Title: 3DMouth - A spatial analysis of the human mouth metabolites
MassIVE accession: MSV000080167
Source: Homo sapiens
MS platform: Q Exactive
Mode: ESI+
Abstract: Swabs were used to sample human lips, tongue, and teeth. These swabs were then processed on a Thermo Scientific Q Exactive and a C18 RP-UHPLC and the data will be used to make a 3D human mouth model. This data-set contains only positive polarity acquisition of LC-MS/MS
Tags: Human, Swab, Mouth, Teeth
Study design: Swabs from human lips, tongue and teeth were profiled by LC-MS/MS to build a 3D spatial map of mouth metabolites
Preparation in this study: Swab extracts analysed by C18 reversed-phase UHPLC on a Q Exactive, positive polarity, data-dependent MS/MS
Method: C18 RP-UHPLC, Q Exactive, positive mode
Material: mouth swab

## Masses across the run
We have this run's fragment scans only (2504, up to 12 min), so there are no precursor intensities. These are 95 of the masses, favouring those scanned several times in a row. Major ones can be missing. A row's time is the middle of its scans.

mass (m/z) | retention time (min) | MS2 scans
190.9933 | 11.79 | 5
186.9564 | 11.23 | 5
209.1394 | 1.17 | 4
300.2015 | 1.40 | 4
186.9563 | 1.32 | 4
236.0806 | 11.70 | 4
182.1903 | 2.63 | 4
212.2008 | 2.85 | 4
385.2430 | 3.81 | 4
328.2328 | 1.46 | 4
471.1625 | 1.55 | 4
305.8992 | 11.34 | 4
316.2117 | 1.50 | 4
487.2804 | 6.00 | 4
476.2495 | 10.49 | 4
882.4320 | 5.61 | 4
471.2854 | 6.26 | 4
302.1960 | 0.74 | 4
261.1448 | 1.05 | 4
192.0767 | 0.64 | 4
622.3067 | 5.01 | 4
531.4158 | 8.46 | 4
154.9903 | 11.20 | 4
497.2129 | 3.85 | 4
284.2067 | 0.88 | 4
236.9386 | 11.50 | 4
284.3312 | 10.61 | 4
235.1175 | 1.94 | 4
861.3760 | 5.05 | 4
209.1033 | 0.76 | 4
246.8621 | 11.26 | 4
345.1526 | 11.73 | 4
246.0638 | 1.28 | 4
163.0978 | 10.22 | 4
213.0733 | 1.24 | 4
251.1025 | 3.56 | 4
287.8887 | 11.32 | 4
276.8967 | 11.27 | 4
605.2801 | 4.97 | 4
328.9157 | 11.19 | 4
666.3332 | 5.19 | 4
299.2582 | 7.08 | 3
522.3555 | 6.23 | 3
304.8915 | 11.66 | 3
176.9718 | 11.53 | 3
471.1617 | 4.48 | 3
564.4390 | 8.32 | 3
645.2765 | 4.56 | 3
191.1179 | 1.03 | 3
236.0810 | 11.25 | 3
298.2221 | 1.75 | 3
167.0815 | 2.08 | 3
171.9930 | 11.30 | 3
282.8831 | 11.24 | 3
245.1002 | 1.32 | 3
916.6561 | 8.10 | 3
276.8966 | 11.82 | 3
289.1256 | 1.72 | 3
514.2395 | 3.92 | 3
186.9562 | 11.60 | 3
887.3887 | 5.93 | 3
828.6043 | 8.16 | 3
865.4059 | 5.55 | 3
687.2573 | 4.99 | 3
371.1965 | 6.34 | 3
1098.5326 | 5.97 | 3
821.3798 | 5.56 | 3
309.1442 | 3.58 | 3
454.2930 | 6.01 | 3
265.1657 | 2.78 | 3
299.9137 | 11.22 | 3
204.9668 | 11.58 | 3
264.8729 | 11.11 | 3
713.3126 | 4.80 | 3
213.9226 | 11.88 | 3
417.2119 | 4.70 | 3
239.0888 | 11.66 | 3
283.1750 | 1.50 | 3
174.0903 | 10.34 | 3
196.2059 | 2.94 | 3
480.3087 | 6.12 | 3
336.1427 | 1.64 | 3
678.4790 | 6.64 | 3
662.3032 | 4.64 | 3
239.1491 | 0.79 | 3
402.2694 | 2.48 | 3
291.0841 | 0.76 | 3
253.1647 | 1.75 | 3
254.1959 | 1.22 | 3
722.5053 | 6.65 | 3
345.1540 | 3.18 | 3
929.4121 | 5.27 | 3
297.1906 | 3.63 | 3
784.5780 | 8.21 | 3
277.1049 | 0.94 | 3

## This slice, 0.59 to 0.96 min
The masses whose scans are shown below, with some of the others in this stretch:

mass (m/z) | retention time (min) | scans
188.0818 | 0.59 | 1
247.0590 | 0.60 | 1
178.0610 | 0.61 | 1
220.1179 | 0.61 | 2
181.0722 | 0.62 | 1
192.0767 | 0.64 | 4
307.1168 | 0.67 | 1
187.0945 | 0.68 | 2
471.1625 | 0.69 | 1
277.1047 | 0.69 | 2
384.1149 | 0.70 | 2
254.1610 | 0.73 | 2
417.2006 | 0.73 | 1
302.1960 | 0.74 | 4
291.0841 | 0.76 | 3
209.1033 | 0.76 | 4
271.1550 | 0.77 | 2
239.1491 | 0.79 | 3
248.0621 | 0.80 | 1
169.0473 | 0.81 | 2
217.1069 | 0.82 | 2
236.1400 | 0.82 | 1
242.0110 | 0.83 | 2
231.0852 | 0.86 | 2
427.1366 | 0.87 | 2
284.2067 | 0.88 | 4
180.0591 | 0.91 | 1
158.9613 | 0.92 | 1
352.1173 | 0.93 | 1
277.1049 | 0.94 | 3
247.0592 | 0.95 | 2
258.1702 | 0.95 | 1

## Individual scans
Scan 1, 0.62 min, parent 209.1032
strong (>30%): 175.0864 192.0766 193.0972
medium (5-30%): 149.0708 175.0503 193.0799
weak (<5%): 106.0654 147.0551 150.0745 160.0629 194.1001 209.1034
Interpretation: Likely formula C9H12N4O2 ([M+H]+, ion C9H13N4O2+). Estimated probability 0.72.
Assigned peaks:
- 147.0551: C8H7N2O+ loss of CH6N2O
- 149.0708: C8H9N2O+ loss of CH4N2O
- 192.0766: C9H10N3O2+ loss of NH3
- 209.1034: precursor
Candidates for C9H12N4O2 [M+H]+, with the chance of each:
- [3-(carbamoylamino)-4-methylphenyl]urea, Cc1ccc(NC(N)=O)cc1NC(N)=O, p=0.41
- [3-(carbamoylamino)-2-methylphenyl]urea, Cc1c(NC(N)=O)cccc1NC(N)=O, p=0.03
- something else, p=0.56

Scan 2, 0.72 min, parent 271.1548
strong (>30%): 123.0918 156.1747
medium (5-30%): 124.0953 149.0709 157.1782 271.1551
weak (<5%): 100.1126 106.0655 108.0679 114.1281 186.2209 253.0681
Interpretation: Tentative composition C15H19N4O+. Estimated probability 0.70.
Assigned peaks:
- 106.0655: C7H8N+ loss of C8H11N3O
- 123.0918: C7H11N2+ loss of C8H8N2O
- 149.0709: C8H9N2O+ loss of C7H10N2
- 271.1551: precursor
Candidates for C15H18N4O [M+H]+, with the chance of each:
- 1,3-bis(5-amino-2-methylphenyl)urea, Cc1ccc(N)cc1NC(=O)Nc1cc(N)ccc1C, p=0.45
- 1,3-bis(3-amino-4-methylphenyl)urea, Cc1ccc(NC(=O)Nc2ccc(C)c(N)c2)cc1N, p=0.05
- 1,3-bis(3-amino-2-methylphenyl)urea, Cc1c(N)cccc1NC(=O)Nc1cccc(N)c1C, p=0.03
- something else, p=0.47

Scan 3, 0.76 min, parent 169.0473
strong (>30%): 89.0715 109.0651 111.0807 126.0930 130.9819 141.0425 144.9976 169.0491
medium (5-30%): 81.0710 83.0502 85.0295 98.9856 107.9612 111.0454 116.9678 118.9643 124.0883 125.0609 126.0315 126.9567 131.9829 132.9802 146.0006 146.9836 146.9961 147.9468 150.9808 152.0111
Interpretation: By mass alone: 89.0715 C3H9N2O+, 85.0295 C4H5O2+, 83.0502 C5H7O+.

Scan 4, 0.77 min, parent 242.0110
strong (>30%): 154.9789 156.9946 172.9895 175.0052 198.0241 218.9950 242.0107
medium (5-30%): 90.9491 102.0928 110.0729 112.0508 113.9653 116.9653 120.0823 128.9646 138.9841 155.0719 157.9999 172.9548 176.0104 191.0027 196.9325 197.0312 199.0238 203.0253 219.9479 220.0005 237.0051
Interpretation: Reads as iron adduct ion (FeC8H12NO4+). Estimated probability 0.91.

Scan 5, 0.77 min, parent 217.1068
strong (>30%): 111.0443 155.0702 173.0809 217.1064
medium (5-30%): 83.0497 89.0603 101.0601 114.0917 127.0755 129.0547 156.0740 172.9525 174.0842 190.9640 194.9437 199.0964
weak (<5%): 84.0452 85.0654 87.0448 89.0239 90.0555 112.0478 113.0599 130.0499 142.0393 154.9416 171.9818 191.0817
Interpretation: [M+H]+ of C10H16O5; best candidate, uncertain: Lactone G (AA-DEG), O=C1CCCCC(=O)OCCOCCO1. Estimated probability 0.62.
Assigned peaks:
- 83.0497: C5H7O+ loss of C5H10O4
- 89.0603: C4H9O2+ loss of C6H8O3
- 101.0601: C5H9O2+ loss of C5H8O3
- 111.0443: C6H7O2+ loss of C4H10O3
- 127.0755: C7H11O2+ loss of C3H6O3
- 129.0547: C6H9O3+ loss of C4H8O2
- 173.0809: C8H13O4+ loss of C2H4O
- 199.0964: C10H15O4+ loss of H2O
- 217.1064: precursor
Candidates for C10H16O5 [M+H]+, with the chance of each:
- Lactone G (AA-DEG), O=C1CCCCC(=O)OCCOCCO1, p=0.62
- something else, p=0.38

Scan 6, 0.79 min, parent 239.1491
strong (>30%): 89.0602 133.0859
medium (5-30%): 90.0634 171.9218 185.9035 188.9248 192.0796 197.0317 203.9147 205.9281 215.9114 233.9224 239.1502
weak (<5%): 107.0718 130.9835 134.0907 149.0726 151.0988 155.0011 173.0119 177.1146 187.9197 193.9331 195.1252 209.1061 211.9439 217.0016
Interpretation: [M+H]+ of C10H22O6; a weak lead is pentaethylene glycol, OCCOCCOCCOCCOCCO or something close to it. Estimated probability 0.69. Likely class: Organooxygen compounds.
Assigned peaks:
- 89.0602: C4H9O2+ loss of C6H14O4
- 239.1502: precursor
Candidates for C10H22O6 [M+H]+, with the chance of each:
- pentaethylene glycol, OCCOCCOCCOCCOCCO, p=0.43
- 2-[2-[1-[2-(2-hydroxyethoxy)ethoxy]ethoxy]ethoxy]ethanol, CC(OCCOCCO)OCCOCCO, p=0.03
- something else, p=0.54

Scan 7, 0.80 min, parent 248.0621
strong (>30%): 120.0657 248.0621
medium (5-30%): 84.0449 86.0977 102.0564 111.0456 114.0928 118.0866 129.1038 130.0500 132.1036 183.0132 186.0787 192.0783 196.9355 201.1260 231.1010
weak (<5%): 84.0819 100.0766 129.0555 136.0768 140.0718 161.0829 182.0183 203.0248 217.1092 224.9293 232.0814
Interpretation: Not annotated.

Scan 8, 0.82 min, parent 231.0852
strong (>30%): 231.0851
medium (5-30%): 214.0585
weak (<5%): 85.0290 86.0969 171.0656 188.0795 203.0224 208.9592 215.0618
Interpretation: Tentative composition C9H12N4NaO2+. Estimated probability 0.57.
Assigned peaks:
- 85.0290: C4H5O2+ loss of C5H7N4Na
- 188.0795: C8H11N3NaO+ loss of HNCO
- 214.0585: C9H9N3NaO2+ loss of NH3
- 231.0851: precursor

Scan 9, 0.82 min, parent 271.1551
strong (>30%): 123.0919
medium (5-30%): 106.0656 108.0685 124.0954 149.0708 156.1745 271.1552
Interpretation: Tentative composition C15H19N4O+. Estimated probability 0.70.
Assigned peaks:
- 106.0656: C7H8N+ loss of C8H11N3O
- 123.0919: C7H11N2+ loss of C8H8N2O
- 149.0708: C8H9N2O+ loss of C7H10N2
- 271.1552: precursor
Candidates for C15H18N4O [M+H]+, with the chance of each:
- 1,3-bis(5-amino-2-methylphenyl)urea, Cc1ccc(N)cc1NC(=O)Nc1cc(N)ccc1C, p=0.45
- 1,3-bis(3-amino-4-methylphenyl)urea, Cc1ccc(NC(=O)Nc2ccc(C)c(N)c2)cc1N, p=0.05
- 1,3-bis(3-amino-2-methylphenyl)urea, Cc1c(N)cccc1NC(=O)Nc1cccc(N)c1C, p=0.03
- something else, p=0.47

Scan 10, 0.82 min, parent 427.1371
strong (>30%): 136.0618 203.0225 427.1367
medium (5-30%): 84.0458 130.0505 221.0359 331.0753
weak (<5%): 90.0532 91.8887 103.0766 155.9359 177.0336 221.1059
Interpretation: Tentative composition C18H28KO9+. Another ion of the same compound would help confirm this. Much of the strong signal is not assigned to this ion.

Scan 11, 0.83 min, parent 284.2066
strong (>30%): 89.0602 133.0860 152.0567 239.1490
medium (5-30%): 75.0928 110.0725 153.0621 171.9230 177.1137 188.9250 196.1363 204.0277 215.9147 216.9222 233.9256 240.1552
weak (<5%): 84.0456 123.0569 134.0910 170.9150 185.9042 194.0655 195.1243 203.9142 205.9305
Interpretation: Tentative composition C12H30NO6+. Estimated probability 0.80. Likely class: Organooxygen compounds. A better scan would help confirm this.
Assigned peaks:
- 89.0602: C4H9O2+
- 152.0567: C4H10NO5+
- 239.1490: C10H23O6+ loss of C2H7N

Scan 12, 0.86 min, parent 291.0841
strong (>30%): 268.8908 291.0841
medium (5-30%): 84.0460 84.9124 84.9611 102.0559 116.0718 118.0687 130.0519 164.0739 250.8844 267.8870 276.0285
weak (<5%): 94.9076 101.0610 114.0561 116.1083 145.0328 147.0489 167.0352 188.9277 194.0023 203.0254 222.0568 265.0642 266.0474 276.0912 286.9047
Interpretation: By mass alone: 116.0718 C5H10NO2+, 114.0561 C5H8NO2+, 102.0559 C4H8NO2+.

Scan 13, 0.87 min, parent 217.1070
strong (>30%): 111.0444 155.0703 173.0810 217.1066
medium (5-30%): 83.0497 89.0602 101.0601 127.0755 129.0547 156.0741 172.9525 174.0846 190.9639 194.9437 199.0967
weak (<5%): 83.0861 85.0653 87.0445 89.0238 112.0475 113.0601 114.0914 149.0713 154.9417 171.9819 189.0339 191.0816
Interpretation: [M+H]+ of C10H16O5; best candidate, uncertain: Lactone G (AA-DEG), O=C1CCCCC(=O)OCCOCCO1. Estimated probability 0.62.
Assigned peaks:
- 83.0497: C5H7O+ loss of C5H10O4
- 89.0602: C4H9O2+ loss of C6H8O3
- 101.0601: C5H9O2+ loss of C5H8O3
- 111.0444: C6H7O2+ loss of C4H10O3
- 127.0755: C7H11O2+ loss of C3H6O3
- 129.0547: C6H9O3+ loss of C4H8O2
- 173.0810: C8H13O4+ loss of C2H4O
- 199.0967: C10H15O4+ loss of H2O
- 217.1066: precursor
Candidates for C10H16O5 [M+H]+, with the chance of each:
- Lactone G (AA-DEG), O=C1CCCCC(=O)OCCOCCO1, p=0.62
- something else, p=0.38

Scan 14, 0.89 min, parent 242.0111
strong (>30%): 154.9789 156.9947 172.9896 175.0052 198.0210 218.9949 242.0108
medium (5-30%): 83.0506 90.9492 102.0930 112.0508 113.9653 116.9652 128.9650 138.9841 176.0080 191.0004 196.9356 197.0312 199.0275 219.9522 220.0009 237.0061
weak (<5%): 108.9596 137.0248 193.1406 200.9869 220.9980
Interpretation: Reads as iron adduct ion (FeC8H12NO4+). Estimated probability 0.91.

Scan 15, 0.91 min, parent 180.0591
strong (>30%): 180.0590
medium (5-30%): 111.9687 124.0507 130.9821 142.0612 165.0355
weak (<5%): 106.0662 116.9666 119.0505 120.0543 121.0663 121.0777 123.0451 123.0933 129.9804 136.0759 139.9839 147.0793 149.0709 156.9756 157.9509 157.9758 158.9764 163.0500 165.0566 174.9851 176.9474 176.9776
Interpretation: No annotation.

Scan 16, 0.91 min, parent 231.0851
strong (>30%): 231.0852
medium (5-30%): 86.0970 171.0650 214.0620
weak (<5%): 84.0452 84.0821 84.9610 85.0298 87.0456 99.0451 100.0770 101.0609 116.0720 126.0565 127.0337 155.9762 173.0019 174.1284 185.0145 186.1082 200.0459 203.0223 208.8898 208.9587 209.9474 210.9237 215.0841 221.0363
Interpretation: Tentative composition C9H12N4NaO2+. A better scan would help confirm this.

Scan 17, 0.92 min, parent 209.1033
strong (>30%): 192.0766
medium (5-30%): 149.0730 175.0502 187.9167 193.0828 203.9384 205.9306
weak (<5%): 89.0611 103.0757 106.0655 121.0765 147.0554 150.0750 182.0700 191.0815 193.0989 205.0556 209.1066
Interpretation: Tentative composition C9H13N4O2+. A better scan would help confirm this. Estimated probability 0.90.
Assigned peaks:
- 103.0757: C5H11O2+ loss of C4H2N4
- 147.0554: C8H7N2O+ loss of CH6N2O
- 192.0766: C9H10N3O2+ loss of NH3
Candidates for C9H12N4O2 [M+H]+, with the chance of each:
- [3-(carbamoylamino)-4-methylphenyl]urea, Cc1ccc(NC(N)=O)cc1NC(N)=O, p=0.33
- something else, p=0.67

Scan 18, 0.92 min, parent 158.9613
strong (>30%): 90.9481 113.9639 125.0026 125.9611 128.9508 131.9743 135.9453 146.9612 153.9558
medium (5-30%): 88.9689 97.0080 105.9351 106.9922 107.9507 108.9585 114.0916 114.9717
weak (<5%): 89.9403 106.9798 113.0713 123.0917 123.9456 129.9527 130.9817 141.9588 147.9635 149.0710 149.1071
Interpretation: Likely salt cluster ion. Estimated probability 0.80.

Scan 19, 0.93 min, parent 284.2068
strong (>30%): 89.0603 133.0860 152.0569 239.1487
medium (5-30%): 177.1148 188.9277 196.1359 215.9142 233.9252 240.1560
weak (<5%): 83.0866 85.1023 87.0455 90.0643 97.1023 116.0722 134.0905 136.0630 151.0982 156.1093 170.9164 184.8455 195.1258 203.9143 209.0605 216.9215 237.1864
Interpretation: Tentative composition C12H30NO6+. Estimated probability 0.58.
Assigned peaks:
- 89.0603: C4H9O2+
- 239.1487: C10H23O6+ loss of C2H7N
Candidates for C12H26O6 [M+NH4]+, with the chance of each:
- 3,6,9,12,15-Pentaoxaheptadecan-1-ol, CCOCCOCCOCCOCCOCCO, p=0.26
- something else, p=0.74

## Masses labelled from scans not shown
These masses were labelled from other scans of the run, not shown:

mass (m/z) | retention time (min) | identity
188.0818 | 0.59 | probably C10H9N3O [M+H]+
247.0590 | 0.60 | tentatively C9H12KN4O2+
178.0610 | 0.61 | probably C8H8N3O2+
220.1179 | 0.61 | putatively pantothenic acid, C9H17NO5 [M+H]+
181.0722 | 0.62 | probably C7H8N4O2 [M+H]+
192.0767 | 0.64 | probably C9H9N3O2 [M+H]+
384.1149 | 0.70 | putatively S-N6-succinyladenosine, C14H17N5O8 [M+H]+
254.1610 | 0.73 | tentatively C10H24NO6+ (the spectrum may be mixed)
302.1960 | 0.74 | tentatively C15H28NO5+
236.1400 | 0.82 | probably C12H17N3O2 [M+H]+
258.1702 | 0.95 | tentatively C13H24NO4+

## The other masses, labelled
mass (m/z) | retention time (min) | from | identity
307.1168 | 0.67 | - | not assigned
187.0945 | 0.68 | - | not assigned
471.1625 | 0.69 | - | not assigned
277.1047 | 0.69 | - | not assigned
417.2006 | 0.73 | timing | probably [2M+H]+ of the molecule that gives 209.1033 (C9H12N4O2)
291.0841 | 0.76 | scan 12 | not assigned
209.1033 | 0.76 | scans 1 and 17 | probably C9H12N4O2 [M+H]+
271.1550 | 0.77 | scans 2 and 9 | tentatively C15H19N4O+
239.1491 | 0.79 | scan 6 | tentatively pentaethylene glycol or an isomer, C10H22O6 [M+H]+, usually a lab contaminant
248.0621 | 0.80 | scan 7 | not assigned
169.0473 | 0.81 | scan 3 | not assigned
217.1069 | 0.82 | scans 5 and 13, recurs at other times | tentatively Lactone G (AA-DEG), C10H16O5 [M+H]+, usually a lab contaminant (perhaps background, or a peak's tail)
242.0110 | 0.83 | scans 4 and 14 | probably an iron adduct ion
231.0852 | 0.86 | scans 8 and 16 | tentatively C9H12N4NaO2+
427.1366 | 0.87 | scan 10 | tentatively C18H28KO9+ (the spectrum may be mixed)
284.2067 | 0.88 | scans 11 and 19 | tentatively C12H30NO6+
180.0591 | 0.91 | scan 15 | not assigned
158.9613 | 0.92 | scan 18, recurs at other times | probably a salt cluster ion (perhaps background, or a peak's tail)
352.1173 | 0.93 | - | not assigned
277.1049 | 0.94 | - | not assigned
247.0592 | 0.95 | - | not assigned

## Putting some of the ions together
- At 0.76 min, 2 masses probably come from one molecule, C9H12N4O2: 209.1033 [M+H]+ and 417.2006 [2M+H]+.